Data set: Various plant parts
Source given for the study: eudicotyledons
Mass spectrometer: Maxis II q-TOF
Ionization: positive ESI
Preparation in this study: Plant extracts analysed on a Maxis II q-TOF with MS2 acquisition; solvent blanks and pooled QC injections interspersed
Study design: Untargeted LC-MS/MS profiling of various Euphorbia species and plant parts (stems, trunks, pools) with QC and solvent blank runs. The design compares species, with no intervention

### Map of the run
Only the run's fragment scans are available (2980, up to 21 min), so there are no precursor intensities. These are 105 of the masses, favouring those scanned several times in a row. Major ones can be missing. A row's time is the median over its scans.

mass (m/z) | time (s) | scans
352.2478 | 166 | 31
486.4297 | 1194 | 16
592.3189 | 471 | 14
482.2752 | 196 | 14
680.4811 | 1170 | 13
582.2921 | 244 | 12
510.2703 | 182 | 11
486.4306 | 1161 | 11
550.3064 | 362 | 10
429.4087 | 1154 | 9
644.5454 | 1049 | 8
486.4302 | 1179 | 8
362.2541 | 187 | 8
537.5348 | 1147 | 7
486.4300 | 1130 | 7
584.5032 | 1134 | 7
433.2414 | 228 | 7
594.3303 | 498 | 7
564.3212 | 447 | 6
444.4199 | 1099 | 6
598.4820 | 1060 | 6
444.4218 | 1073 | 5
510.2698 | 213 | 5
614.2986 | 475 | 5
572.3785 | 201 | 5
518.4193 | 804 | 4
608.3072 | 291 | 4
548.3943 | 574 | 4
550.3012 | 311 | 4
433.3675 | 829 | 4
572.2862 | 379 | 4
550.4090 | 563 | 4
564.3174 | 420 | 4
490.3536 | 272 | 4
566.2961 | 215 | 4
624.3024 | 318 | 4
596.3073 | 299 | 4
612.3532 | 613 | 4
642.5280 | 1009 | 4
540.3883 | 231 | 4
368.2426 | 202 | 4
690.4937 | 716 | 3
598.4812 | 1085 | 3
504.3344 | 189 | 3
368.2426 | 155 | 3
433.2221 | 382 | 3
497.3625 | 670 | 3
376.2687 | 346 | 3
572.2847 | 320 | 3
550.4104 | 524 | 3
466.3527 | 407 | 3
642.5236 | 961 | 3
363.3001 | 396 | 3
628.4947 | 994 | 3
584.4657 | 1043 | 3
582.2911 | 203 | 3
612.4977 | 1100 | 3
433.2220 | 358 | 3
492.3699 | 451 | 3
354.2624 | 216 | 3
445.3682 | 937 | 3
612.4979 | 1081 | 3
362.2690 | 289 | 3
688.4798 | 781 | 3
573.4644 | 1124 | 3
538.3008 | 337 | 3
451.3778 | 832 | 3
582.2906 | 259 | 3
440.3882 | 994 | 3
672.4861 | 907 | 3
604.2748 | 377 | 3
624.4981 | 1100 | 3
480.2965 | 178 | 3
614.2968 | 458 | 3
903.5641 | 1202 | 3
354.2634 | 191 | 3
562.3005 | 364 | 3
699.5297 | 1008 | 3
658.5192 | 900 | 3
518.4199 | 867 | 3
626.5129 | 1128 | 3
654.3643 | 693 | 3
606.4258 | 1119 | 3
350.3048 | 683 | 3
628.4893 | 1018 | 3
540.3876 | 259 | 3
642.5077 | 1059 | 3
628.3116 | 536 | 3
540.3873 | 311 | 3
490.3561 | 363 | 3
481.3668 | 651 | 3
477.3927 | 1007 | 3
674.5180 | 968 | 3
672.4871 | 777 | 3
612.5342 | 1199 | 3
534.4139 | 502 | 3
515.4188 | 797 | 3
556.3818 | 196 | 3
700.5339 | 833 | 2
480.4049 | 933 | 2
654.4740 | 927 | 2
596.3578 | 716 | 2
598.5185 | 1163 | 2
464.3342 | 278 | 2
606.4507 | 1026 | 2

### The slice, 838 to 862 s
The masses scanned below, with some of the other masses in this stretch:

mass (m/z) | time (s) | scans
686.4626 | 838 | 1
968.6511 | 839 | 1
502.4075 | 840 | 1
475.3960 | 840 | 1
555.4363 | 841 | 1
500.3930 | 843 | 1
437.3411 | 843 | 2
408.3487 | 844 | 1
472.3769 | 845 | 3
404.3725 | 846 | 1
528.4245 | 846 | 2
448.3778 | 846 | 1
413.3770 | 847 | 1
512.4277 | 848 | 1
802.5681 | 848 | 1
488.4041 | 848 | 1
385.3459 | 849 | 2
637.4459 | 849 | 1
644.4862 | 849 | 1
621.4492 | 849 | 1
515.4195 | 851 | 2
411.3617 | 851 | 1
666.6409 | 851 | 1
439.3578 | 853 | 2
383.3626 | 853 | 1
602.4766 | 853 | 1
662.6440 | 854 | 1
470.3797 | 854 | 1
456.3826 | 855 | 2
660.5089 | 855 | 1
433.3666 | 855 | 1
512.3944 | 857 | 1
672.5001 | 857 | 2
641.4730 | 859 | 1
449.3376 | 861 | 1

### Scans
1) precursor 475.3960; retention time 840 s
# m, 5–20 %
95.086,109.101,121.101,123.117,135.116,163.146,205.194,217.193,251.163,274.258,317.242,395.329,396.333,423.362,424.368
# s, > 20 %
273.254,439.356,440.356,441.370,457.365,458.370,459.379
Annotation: Precursor loses NH3 to 458.370, H2O + NH3 to 440.356. Candidate ion formulas, none certain: C28H51N4O2+, score 0.38. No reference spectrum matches.

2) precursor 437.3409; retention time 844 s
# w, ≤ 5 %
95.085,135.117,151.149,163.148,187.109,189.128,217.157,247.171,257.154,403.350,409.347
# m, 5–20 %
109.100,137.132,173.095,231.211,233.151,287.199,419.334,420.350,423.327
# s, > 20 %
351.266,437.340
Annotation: Precursor loses CO to 409.347. Best ion formula, uncertain: C30H45O2+.

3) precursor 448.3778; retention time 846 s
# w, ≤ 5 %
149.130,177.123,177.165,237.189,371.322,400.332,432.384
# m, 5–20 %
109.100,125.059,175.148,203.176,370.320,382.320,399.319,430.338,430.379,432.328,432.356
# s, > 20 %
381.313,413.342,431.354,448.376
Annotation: Precursor loses NH3 to 431.354, H2O + NH3 to 413.342. Best ion formula, uncertain: C28H50NO3+.

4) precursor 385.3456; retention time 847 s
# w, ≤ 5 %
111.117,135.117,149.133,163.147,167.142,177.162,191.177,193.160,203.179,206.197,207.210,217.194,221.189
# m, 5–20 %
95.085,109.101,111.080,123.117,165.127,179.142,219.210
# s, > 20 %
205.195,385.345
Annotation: Ion C27H45O+, likely [M+H]+ of C27H44O; structure open.

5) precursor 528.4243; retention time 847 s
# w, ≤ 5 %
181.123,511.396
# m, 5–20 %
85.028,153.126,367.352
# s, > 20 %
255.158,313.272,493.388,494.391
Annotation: Precursor loses H2O + NH3 to 493.388. Best ion formula, uncertain: C30H58NO6+.

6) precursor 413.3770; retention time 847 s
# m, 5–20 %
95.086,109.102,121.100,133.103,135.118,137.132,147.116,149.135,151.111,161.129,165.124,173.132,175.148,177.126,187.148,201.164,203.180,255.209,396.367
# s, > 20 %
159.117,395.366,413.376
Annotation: Composition C29H49O+; not identified further. Likely class: Steroids and steroid derivatives.

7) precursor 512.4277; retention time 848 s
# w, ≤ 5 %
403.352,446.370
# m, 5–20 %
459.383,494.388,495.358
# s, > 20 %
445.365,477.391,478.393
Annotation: Precursor loses H2O + NH3 to 477.391. Candidate ion formulas, none certain: C30H58NO5+, score 0.37. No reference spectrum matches.

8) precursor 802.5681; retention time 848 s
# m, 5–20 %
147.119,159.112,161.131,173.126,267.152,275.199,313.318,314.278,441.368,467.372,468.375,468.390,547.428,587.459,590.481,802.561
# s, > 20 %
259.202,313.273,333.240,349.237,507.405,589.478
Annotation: Formula: undetermined. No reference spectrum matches.

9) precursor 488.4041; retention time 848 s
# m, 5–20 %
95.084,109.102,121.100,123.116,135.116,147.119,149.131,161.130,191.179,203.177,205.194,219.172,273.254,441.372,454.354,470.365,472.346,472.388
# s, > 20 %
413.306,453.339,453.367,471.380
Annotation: Precursor loses NH3 to 471.380, H2O + NH3 to 453.367. Ion C31H54NO3+, likely [M+NH4]+ of C31H50O3; structure open. A better scan would help confirm this.

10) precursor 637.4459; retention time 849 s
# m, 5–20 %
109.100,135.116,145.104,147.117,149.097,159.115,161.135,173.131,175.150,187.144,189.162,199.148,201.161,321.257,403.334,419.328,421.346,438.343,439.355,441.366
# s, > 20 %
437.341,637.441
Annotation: Best ion formula, uncertain: C40H61O6+.
Structure candidates, most likely first: CC=C(C)C(=O)OC1C(OC(=O)C(C)=CC)C2(CO)C(O)CC3(C)C(=CCC4C5(C)CCC(O)C(C)(C)C5CCC43C)C2CC1(C)C as [M+H-H2O]+: 0.29 | CC=C1COC(C=C(C)C(=O)OC2CC3(C(=O)O)CCC4(C)C(=CCC5C6(C)CCC(O)C(C)(C)C6CCC54C)C3CC2(C)C)C1 as [M+H]+: 0.12 | C=C(C)C1CCC2(C(=O)OCC=CC=CC)CCC3(C)C(CCC4C5(C)CCC(OC(C)=O)C(C)(COC(C)=O)C5CCC43C)C12 as [M+H]+: 0.04 | none of these: 0.55

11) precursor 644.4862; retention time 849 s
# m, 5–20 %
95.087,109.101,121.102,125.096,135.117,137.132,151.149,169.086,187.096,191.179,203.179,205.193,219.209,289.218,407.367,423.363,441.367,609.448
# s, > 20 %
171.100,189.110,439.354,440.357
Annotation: Precursor loses H2O + NH3 to 609.448. Low-mass fragments fit 151.149 C11H19+, 95.087 C7H11+. Candidate ion formulas, none certain: C39H66NO6+, score 0.50. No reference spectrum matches.

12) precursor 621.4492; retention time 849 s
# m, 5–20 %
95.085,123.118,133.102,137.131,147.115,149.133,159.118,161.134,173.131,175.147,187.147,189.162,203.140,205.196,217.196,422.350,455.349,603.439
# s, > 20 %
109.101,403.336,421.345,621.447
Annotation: Candidate ion formulas, none certain: C40H61O5+, score 0.52; C35H61N2O7+, score 0.12. The first would be C40H60O5 as [M+H]+. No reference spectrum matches.

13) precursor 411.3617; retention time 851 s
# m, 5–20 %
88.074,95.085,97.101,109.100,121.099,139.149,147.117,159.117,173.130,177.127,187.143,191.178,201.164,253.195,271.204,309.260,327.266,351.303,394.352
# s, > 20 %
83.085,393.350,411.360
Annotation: Composition C29H47O+; not identified further.

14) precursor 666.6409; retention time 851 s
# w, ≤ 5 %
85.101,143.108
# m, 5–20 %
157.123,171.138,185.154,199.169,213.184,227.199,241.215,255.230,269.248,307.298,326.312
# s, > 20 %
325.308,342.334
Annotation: Candidate ion formulas, none certain: C42H84NO4+, score 0.72. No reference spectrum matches.

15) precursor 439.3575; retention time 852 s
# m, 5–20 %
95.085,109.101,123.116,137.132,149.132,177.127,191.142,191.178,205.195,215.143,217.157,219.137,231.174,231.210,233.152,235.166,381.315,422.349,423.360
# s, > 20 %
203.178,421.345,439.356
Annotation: Precursor loses H2O to 421.345. Ion C30H47O2+, likely [M+H]+ of C30H46O2; structure open.

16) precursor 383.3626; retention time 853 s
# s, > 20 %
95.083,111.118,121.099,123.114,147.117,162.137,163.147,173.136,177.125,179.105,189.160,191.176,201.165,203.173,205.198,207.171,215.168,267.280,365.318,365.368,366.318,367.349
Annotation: Low-mass fragments fit 111.118 C8H15+. Formula: undetermined. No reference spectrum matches.

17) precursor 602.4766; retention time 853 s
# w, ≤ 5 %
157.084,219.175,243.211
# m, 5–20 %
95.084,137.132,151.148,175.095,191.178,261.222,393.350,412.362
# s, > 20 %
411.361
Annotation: Best ion formula, uncertain: C37H64NO5+.
Structure candidates for C37H60O5 [M+NH4]+, most likely first: CC(OC(=O)C(C)(C)C)OC(=O)C12CCC(C)C(C)C1C1=CCC3C4(C)CCC(O)C(C)(C)C4CCC3(C)C1(C)CC2: 0.45 | none of these: 0.55

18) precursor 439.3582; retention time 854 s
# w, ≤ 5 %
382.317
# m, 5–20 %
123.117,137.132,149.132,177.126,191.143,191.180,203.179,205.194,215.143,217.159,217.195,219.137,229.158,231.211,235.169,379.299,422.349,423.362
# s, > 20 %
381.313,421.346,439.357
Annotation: Composition C30H47O2+; not identified further.

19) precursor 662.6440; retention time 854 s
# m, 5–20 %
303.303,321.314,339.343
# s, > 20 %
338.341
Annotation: Candidate ion formulas, none certain: C43H84NO3+, score 0.71. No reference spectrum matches.

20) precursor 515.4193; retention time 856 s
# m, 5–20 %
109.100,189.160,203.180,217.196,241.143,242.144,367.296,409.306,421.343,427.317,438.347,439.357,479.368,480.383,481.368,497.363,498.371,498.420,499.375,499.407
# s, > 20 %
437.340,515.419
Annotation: Precursor loses H2O + NH3 to 480.383. Best ion formula, uncertain: C32H55N2O3+. This ion alone may not settle the call.

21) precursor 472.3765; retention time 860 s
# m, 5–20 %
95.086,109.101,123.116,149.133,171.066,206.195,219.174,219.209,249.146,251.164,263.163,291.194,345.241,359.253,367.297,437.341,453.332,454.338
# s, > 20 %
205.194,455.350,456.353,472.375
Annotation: Precursor loses NH3 to 455.350, H2O + NH3 to 437.341. Low-mass fragments fit 95.086 C7H11+. Candidate ion formulas, none certain: C30H50NO3+, score 0.62; C25H50N3O5+, score 0.35. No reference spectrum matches.

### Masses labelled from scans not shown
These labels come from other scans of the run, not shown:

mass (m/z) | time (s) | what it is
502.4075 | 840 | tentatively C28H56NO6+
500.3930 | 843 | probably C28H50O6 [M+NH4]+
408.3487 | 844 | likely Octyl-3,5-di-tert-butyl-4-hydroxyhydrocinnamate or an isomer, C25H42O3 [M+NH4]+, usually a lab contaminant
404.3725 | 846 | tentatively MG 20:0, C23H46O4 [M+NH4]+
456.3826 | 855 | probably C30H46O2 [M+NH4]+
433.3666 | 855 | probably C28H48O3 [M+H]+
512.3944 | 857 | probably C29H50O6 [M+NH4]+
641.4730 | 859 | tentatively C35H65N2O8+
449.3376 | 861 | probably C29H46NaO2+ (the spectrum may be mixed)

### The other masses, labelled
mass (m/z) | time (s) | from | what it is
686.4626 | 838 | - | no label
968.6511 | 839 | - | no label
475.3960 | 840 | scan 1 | no label
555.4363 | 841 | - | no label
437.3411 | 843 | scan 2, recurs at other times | tentatively C30H45O2+ (perhaps background, or a peak's tail)
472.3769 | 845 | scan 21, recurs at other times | no label (perhaps background, or a peak's tail)
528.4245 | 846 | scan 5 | tentatively C30H58NO6+
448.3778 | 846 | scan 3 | tentatively C28H50NO3+
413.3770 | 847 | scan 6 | C29H49O+
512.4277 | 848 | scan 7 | no label
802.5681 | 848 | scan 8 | no label
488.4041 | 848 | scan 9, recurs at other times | probably C31H50O3 [M+NH4]+ (perhaps background, or a peak's tail)
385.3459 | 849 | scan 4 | probably C27H44O [M+H]+
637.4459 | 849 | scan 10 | tentatively C40H61O6+
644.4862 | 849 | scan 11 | no label
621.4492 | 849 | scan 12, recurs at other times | no label (perhaps background, or a peak's tail)
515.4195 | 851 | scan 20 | tentatively C32H55N2O3+
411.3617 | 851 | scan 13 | C29H47O+
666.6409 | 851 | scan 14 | no label
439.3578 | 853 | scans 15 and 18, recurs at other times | probably C30H46O2 [M+H]+ (perhaps background, or a peak's tail)
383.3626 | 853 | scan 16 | no label
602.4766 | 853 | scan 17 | tentatively C37H64NO5+
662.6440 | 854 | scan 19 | no label
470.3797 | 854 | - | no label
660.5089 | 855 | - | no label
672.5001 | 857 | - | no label